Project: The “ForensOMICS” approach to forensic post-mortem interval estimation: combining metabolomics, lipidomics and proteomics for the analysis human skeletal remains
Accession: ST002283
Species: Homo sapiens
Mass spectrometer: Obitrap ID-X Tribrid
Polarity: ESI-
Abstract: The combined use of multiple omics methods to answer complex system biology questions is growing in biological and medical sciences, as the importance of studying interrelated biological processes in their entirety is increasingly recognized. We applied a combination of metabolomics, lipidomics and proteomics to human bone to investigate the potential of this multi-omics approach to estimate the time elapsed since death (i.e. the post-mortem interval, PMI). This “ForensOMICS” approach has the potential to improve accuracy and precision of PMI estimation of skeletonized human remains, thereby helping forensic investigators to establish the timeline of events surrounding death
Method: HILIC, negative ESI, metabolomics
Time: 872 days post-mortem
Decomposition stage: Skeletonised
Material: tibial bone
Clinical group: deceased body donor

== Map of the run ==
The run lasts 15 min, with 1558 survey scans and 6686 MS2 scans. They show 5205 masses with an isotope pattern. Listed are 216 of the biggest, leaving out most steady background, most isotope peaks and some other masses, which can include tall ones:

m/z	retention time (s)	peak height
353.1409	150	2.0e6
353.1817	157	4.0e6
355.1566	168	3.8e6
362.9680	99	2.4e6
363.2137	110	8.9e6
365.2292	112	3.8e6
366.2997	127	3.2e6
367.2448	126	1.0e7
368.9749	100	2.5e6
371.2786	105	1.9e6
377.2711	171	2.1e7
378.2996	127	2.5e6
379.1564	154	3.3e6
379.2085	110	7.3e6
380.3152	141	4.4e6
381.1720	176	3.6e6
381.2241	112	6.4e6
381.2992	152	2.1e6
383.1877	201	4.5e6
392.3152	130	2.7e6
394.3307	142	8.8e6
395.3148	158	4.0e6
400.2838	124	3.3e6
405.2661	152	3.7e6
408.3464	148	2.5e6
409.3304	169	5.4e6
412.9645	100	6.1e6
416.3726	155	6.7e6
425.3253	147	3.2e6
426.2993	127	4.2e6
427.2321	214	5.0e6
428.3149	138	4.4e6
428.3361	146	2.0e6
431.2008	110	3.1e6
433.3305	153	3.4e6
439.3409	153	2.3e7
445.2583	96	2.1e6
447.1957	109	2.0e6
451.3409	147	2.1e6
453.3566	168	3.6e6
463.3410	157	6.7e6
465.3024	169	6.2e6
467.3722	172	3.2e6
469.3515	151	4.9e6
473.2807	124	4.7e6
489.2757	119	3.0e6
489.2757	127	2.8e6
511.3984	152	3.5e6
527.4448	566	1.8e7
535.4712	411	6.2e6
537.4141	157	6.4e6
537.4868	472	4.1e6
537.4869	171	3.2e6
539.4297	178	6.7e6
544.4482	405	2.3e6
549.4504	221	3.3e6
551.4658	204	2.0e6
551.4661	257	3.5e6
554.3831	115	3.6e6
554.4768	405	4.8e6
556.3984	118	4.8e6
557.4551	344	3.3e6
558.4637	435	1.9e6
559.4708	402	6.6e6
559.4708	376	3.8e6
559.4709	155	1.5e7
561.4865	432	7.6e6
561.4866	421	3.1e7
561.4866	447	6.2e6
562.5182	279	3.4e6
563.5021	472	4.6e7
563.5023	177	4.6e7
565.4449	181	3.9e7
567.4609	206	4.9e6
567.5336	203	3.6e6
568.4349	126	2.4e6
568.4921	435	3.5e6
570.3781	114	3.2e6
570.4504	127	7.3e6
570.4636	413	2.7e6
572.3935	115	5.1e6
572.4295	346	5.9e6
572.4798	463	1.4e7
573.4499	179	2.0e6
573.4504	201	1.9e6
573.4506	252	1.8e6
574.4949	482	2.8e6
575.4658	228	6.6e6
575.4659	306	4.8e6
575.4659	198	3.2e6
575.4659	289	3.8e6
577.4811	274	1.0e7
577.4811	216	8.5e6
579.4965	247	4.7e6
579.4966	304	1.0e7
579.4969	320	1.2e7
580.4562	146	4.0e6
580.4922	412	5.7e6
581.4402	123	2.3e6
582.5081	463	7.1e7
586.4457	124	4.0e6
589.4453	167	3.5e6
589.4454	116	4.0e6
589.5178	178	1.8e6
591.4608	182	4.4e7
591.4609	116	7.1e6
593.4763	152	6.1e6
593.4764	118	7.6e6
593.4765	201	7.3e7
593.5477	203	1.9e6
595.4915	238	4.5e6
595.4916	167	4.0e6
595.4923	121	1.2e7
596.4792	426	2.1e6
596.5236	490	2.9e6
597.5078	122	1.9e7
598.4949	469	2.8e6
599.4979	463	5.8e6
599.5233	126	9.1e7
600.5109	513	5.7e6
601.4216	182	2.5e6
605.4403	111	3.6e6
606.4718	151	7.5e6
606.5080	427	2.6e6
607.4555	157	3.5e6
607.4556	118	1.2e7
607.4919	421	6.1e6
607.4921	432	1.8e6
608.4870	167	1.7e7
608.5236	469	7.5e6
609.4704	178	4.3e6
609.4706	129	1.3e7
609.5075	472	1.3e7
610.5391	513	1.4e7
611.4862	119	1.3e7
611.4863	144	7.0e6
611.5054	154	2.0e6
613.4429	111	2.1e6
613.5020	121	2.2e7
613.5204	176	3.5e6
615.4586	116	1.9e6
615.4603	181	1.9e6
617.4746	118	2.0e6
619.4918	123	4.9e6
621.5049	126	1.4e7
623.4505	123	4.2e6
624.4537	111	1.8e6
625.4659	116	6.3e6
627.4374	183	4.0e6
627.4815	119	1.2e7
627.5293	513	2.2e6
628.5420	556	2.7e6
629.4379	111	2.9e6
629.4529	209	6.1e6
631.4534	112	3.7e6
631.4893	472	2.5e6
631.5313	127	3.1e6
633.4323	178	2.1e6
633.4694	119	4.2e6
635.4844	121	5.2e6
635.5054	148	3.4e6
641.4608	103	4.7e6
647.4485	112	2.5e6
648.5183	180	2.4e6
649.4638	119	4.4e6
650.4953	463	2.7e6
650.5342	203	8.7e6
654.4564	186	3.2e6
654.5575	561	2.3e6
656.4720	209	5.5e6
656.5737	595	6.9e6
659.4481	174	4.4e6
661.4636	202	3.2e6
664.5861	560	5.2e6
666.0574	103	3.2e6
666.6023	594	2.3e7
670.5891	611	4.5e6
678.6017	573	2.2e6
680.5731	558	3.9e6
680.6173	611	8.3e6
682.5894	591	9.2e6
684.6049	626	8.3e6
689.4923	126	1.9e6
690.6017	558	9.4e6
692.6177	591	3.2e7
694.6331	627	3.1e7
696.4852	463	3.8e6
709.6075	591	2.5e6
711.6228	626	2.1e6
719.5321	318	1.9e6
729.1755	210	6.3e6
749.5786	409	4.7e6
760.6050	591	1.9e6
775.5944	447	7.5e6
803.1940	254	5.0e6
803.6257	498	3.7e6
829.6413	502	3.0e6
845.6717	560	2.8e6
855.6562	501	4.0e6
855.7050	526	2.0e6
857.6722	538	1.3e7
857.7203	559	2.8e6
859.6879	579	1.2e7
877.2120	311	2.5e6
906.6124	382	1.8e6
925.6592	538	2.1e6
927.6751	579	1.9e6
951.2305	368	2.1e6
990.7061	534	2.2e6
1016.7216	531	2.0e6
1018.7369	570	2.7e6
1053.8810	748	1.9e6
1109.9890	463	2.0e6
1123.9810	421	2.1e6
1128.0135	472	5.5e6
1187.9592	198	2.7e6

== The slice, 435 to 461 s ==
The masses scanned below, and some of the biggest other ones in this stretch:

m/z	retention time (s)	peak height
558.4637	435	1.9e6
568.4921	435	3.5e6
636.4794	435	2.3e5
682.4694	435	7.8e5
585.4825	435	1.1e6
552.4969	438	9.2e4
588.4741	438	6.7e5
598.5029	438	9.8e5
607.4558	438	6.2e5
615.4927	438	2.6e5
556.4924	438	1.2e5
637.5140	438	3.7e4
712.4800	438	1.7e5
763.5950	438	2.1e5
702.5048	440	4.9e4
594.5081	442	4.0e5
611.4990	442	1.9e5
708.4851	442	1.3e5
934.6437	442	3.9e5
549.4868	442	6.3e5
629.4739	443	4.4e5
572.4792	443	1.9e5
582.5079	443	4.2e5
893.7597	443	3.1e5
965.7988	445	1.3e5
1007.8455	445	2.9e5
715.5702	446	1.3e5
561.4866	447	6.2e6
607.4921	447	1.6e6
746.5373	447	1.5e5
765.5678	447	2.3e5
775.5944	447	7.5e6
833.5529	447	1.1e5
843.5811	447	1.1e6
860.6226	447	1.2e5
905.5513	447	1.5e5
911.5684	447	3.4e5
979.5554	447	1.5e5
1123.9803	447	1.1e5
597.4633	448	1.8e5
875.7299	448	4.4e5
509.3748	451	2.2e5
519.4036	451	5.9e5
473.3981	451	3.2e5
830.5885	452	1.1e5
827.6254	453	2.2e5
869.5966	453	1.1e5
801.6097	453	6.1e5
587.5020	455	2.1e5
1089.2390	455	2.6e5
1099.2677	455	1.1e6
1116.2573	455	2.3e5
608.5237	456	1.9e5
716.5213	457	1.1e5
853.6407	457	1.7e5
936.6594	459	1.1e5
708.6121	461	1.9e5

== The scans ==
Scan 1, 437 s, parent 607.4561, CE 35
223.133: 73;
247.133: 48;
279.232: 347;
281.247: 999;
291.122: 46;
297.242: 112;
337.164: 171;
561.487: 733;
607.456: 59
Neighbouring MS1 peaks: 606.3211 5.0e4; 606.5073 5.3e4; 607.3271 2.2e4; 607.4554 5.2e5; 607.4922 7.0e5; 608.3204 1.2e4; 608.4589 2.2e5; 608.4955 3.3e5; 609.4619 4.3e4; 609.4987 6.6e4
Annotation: Ion C36H63O7-, likely [M-H]- of C36H64O7; structure open. The spectrum may be mixed.
Peak formulas, by exact mass: 607.456: precursor | 337.164: C18H25O6- | 297.242: C18H33O3- | 291.122: C16H19O5- | 281.247: C18H33O2- | 279.232: C18H31O2- | 247.133: C15H19O3- | 223.133: C13H19O3-

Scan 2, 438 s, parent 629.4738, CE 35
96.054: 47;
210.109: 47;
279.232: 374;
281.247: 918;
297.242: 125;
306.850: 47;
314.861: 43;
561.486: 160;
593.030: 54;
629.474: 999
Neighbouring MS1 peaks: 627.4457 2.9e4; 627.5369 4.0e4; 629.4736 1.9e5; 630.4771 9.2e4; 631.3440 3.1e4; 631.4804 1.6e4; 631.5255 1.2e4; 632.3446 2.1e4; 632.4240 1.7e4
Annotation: Ion formula probably C37H66NaO6-. Another ion of the same compound would help confirm this.

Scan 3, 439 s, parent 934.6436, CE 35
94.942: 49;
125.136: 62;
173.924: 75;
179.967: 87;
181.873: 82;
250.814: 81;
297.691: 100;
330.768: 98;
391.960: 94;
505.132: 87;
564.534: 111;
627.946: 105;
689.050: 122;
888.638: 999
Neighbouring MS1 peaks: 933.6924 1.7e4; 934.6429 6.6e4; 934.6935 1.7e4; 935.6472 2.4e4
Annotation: Ion formula probably C53H93NO10P-. A better scan would help confirm this.
Peak formulas, by exact mass: 888.638: C52H91NO8P- (loss of CH2O2) | 564.534: C36H70NO3-

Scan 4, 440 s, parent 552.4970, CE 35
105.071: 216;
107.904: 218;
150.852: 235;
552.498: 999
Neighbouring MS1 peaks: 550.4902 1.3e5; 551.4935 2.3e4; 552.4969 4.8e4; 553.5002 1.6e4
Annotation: Ion formula C34H66NO4-; adduct and structure open. Another ion of the same compound would help confirm this.

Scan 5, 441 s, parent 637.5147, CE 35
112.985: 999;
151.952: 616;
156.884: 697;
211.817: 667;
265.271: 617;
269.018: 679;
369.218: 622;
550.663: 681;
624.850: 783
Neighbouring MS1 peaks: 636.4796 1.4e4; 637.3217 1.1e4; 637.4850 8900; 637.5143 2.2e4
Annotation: Reads as inorganic or metal-containing ion.

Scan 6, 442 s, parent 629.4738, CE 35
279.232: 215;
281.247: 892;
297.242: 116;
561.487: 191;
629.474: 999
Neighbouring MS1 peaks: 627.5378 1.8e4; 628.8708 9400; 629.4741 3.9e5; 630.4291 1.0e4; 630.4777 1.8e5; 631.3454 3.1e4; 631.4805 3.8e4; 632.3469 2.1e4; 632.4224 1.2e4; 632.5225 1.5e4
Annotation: Ion formula probably C37H66NaO6-. Another ion of the same compound would help confirm this.

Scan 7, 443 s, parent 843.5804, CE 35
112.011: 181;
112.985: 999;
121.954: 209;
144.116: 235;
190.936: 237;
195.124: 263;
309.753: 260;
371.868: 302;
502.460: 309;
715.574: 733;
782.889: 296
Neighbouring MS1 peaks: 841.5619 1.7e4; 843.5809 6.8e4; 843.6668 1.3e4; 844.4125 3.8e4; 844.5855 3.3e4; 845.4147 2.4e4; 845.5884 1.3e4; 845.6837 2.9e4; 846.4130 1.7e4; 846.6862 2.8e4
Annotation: Ion formula probably C43H85N2NaO10P-. Another ion of the same compound would help confirm this.
Peak formulas, by exact mass: 190.936: C2HNaO7P- | 112.985: C2H2NaO4-

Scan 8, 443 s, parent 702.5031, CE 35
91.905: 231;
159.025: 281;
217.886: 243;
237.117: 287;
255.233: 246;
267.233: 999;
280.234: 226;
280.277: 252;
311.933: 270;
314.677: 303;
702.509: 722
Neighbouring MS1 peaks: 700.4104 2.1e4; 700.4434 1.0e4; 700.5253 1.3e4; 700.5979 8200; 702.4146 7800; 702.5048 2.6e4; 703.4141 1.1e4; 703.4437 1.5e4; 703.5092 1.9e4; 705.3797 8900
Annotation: A weak lead: PE 33:1, C38H74NO8P, [M-H]-.
Peak formulas, by exact mass: 702.509: precursor | 267.233: C17H31O2- | 255.233: C16H31O2-

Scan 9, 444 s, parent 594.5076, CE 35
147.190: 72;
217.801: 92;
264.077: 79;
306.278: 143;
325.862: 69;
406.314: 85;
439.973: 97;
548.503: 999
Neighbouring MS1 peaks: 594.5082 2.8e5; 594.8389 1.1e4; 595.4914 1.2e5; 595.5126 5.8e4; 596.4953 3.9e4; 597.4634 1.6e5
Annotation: Ion formula probably C36H68NO5-.
Peak formulas, by exact mass: 548.503: C35H66NO3- (loss of CH2O2) | 306.278: C20H36NO-

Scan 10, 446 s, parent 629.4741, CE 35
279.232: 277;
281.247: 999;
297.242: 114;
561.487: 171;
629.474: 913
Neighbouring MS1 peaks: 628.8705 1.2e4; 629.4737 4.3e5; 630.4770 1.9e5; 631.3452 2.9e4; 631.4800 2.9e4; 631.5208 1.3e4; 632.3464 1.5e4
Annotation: Ion formula probably C37H66NaO6-. Another ion of the same compound would help confirm this.

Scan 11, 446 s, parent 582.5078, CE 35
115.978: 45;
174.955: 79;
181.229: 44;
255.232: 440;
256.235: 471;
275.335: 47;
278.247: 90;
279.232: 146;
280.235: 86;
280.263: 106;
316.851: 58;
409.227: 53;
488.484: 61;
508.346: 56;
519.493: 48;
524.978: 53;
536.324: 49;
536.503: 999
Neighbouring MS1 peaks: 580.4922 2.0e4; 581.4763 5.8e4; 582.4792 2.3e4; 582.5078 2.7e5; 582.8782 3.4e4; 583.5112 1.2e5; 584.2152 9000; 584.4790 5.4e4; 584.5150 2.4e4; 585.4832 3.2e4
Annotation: Ion formula C35H68NO5-; adduct and structure open. A better scan would help confirm this.
Peak formulas, by exact mass: 536.503: C34H66NO3- (loss of CH2O2) | 488.484: C33H62NO- (loss of C2H6O4) | 280.263: C18H34NO- | 279.232: C18H31O2- | 278.247: C18H32NO- | 255.232: C16H31O2-

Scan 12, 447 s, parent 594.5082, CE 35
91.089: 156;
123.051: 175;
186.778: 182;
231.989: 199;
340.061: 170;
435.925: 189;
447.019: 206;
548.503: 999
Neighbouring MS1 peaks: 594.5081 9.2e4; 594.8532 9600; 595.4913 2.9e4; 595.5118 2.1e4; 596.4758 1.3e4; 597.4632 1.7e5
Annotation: Ion formula probably C36H68NO5-. Some main peaks are unassigned, so the spectrum may be mixed.

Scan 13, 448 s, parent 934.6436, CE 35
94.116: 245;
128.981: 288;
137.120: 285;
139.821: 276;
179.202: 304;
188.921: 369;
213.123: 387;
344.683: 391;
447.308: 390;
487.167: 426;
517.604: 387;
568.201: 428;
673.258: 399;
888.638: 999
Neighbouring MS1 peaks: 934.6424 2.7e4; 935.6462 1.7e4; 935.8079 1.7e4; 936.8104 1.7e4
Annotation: Ion formula probably C53H93NO10P-. A better scan would help confirm this. Some main peaks are unassigned, so the spectrum may be mixed.

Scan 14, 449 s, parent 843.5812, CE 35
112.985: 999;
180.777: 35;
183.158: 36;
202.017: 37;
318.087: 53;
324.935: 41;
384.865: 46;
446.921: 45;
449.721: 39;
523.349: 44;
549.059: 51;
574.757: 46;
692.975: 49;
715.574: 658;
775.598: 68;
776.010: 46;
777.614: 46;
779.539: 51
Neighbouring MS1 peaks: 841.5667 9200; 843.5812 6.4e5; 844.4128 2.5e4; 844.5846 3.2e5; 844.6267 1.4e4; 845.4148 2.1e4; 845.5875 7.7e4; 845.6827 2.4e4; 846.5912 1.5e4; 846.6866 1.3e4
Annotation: Ion formula probably C43H85N2NaO10P-. Another ion of the same compound would help confirm this.
Peak formulas, by exact mass: 112.985: C2H2NaO4-

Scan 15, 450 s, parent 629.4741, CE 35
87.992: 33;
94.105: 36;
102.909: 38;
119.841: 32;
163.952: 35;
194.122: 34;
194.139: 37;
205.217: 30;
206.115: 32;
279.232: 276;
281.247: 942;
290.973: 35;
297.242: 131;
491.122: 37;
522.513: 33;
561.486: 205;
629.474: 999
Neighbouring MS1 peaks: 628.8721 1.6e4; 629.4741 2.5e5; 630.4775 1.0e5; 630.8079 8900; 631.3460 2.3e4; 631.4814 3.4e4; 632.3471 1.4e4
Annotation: Ion formula C37H66NaO6-; adduct and structure open. Another ion of the same compound would help confirm this.

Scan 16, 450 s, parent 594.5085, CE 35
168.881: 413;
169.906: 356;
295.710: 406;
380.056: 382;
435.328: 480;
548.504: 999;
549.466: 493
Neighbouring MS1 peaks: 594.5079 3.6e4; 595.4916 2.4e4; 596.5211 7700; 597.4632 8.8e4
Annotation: Ion formula probably C36H68NO5-. Some main peaks are unassigned, so the spectrum may be mixed.

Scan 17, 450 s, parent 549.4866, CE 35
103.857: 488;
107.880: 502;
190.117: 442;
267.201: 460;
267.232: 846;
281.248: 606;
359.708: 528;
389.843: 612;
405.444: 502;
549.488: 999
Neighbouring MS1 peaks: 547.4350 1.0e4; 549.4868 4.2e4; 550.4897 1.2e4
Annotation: Ion formula probably C35H65O4-. Some main peaks are unassigned, so the spectrum may be mixed.

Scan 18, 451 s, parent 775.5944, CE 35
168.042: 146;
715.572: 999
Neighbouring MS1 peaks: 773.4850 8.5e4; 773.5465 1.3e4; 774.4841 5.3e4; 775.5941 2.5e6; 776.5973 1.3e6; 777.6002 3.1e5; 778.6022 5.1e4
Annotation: Lipid SM 36:1;O2 (C41H83N2O6P, [M+HCOO]-); chains and positions are not fixed.
Peak formulas, by exact mass: 715.572: C40H80N2O6P- (loss of C2H4O2) | 168.042: C4H11NO4P-

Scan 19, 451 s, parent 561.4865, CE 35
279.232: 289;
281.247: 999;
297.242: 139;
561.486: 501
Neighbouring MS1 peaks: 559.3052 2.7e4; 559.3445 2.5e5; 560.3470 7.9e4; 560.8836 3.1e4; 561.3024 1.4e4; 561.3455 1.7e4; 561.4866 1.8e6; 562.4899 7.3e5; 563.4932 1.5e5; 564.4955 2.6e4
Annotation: Ion formula C36H65O4-; adduct and structure open.
Peak formulas, by exact mass: 561.486: precursor | 297.242: C18H33O3- | 281.247: C18H33O2- | 279.232: C18H31O2-

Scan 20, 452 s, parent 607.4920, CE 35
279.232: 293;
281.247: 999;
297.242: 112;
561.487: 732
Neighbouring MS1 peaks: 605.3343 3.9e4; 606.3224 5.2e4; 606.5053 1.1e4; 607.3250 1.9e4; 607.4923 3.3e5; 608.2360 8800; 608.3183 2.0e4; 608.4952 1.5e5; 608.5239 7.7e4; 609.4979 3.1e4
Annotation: Appears at about the same time as scan 19, and the two masses fit one molecule, C36H66O4, as [M-H]- there and [M+HCOO]- here. That would make the ion C37H67O6-.
Peak formulas, by exact mass: 561.487: C36H65O4- (loss of CH2O2) | 297.242: C18H33O3- | 281.247: C18H33O2- | 279.232: C18H31O2-

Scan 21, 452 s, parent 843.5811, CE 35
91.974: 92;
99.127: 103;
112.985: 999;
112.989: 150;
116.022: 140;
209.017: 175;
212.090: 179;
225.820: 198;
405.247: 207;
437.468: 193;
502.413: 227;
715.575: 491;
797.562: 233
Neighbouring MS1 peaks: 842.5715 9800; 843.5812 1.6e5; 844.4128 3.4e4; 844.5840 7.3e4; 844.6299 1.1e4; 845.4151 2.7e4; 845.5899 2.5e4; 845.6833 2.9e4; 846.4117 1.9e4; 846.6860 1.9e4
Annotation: Comes out with scan 18, and together they fit one molecule, C41H83N2O6P, as [M+HCOO]- there and [M+HCOO+HCOONa]- here. The ion is then C43H85N2NaO10P-.
Peak formulas, by exact mass: 437.468: C30H61O- | 212.090: C8H15NNaO4- | 112.985: C2H2NaO4-

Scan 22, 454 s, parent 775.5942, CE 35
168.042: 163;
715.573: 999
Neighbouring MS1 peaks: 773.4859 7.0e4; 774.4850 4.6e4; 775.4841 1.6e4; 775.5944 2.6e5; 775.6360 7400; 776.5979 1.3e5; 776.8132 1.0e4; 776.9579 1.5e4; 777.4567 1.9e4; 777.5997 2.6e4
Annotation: Lipid: SM 36:1;O2 (C41H83N2O6P, [M+HCOO]-).
Peak formulas, by exact mass: 715.573: C40H80N2O6P- (loss of C2H4O2) | 168.042: C4H11NO4P-

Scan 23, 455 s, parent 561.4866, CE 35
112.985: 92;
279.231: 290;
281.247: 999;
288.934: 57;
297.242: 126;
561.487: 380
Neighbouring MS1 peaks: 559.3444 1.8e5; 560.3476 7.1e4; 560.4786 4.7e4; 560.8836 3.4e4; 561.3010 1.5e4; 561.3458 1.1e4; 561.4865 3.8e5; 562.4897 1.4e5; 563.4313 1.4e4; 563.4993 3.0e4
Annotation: Ion formula C36H65O4-; adduct and structure open. Likely class: Fatty Acyls.
Peak formulas, by exact mass: 561.487: precursor | 297.242: C18H33O3- | 281.247: C18H33O2- | 279.231: C18H31O2-

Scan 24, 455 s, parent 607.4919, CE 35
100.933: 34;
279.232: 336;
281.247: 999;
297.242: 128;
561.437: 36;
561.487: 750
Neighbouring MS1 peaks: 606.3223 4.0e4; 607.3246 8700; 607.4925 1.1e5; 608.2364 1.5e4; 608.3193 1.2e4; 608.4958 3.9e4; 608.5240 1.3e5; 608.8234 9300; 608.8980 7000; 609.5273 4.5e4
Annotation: Elutes with scan 19, and the two masses fit one molecule, C36H66O4, as [M-H]- there and [M+HCOO]- here. So this ion is probably C37H67O6-.
Peak formulas, by exact mass: 561.487: C36H65O4- (loss of CH2O2) | 297.242: C18H33O3- | 281.247: C18H33O2- | 279.232: C18H31O2-

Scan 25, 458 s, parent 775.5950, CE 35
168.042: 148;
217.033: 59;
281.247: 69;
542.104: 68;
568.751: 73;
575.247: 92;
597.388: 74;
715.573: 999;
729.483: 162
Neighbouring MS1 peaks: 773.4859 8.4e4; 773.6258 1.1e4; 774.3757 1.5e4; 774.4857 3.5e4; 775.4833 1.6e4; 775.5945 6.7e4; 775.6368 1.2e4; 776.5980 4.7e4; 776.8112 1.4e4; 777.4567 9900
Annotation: Level 3: SM 36:1;O2 | C41H83N2O6P | [M+HCOO]-.
Peak formulas, by exact mass: 715.573: C40H80N2O6P- (loss of C2H4O2) | 281.247: C18H33O2- | 168.042: C4H11NO4P-

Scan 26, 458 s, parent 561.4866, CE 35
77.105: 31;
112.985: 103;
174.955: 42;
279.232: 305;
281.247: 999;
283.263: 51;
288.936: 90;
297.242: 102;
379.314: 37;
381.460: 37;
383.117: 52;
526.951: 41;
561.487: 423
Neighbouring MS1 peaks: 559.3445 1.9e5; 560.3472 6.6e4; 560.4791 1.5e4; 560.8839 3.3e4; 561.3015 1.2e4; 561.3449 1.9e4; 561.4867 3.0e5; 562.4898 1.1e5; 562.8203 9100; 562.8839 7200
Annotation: Ion formula C36H65O4-; adduct and structure open.
Peak formulas, by exact mass: 561.487: precursor | 297.242: C18H33O3- | 283.263: C18H35O2- | 281.247: C18H33O2- | 279.232: C18H31O2-

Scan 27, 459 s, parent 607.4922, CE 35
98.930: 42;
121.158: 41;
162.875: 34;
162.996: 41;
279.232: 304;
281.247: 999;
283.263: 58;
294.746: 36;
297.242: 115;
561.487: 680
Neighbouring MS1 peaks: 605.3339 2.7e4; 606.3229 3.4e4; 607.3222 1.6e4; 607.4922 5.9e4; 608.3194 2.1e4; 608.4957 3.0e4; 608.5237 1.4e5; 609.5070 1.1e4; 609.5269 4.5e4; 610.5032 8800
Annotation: Elutes with scan 19, and the two masses fit one molecule, C36H66O4, as [M-H]- there and [M+HCOO]- here. The ion is then C37H67O6-.
Peak formulas, by exact mass: 561.487: C36H65O4- (loss of CH2O2) | 297.242: C18H33O3- | 283.263: C18H35O2- | 281.247: C18H33O2- | 279.232: C18H31O2-

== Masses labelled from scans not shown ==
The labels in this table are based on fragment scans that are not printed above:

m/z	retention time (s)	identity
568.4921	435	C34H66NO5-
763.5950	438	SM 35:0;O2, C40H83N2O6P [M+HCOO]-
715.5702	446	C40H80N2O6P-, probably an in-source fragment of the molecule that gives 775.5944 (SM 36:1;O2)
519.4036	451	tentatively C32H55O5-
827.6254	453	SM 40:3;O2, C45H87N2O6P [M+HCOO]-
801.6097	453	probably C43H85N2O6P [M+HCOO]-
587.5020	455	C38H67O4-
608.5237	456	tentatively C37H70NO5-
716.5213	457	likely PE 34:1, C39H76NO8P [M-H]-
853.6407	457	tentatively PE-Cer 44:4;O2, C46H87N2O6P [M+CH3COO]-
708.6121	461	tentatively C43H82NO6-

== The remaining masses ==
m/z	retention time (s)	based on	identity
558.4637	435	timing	probably [M+Cl]- of the molecule that gives 568.4921 (C33H65NO3)
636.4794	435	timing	probably [M+HCOO+HCOONa]- of the molecule that gives 568.4921 (C33H65NO3)
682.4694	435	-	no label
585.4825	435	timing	probably [M+NO3]- of the molecule that gives 568.4921 (C33H65NO3)
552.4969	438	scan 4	probably C34H66NO4-, which with 598.5029, 588.4741 and 615.4927 fits [M-H]- of C34H67NO4
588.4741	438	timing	probably [M+Cl]- of the molecule that gives 552.4969 (C34H67NO4)
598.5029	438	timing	probably [M+HCOO]- of the molecule that gives 552.4969 (C34H67NO4)
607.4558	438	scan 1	probably C36H64O7 [M-H]- (the spectrum may be mixed)
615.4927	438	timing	probably [M+NO3]- of the molecule that gives 552.4969 (C34H67NO4)
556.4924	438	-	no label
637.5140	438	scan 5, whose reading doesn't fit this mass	no label
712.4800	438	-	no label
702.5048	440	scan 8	tentatively PE 33:1, C38H74NO8P [M-H]-
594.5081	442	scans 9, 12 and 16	tentatively C36H68NO5-
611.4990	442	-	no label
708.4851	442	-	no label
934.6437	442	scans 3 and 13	tentatively C53H93NO10P-
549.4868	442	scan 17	tentatively C35H65O4- (the spectrum may be mixed)
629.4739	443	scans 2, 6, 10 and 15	tentatively C37H66NaO6-
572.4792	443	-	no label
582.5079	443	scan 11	probably C35H68NO5-
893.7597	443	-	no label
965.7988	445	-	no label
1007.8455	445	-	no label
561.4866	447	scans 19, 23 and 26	C36H65O4-, which with 607.4921, 597.4633 and 1123.9803 fits [M-H]- of C36H66O4
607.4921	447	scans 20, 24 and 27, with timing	probably [M+HCOO]- of the molecule that gives 561.4866 (C36H66O4)
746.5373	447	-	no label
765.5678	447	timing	probably [M+Cl]- of the molecule that gives 775.5944 (SM 36:1;O2)
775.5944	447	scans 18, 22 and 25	SM 36:1;O2, C41H83N2O6P [M+HCOO]-
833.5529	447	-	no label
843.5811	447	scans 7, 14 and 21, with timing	probably [M+HCOO+HCOONa]- of the molecule that gives 775.5944 (SM 36:1;O2)
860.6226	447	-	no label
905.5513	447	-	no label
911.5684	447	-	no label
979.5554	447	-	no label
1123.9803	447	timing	probably [2M-H]- of the molecule that gives 561.4866 (C36H66O4)
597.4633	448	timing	probably [M+Cl]- of the molecule that gives 561.4866 (C36H66O4)
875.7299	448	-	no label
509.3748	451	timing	probably [M+Cl]- of the molecule that gives 519.4036 (tentatively C31H54O3)
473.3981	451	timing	probably [M-H]- of the molecule that gives 519.4036 (tentatively C31H54O3)
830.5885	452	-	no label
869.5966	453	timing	probably [M+HCOO+HCOONa]- of the molecule that gives 801.6097 (C43H85N2O6P)
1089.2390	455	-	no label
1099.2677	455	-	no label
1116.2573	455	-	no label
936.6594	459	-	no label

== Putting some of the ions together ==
- At 435 s, 4 masses probably come from one molecule, C33H65NO3: 568.4921 [M+HCOO]-, 558.4637 [M+Cl]-, 585.4825 [M+NO3]- and 636.4794 [M+HCOO+HCOONa]-.
- At 438 s, 4 masses probably come from one molecule, C34H67NO4: 552.4969 [M-H]-, 598.5029 [M+HCOO]-, 588.4741 [M+Cl]- and 615.4927 [M+NO3]-.
- At 447 s, 4 masses probably come from one molecule, SM 36:1;O2 (C41H83N2O6P): 775.5944 [M+HCOO]-, 765.5678 [M+Cl]-, 843.5811 [M+HCOO+HCOONa]- and 715.5702 fragment.
- At 447 s, 4 masses probably come from one molecule, C36H66O4: 561.4866 [M-H]-, 607.4921 [M+HCOO]-, 597.4633 [M+Cl]- and 1123.9803 [2M-H]-.
- At 451 s, 3 masses probably come from one molecule, C31H54O3: 519.4036 [M+HCOO]-, 473.3981 [M-H]- and 509.3748 [M+Cl]-.
- At 453 s, 2 masses probably come from one molecule, C43H85N2O6P: 801.6097 [M+HCOO]- and 869.5966 [M+HCOO+HCOONa]-.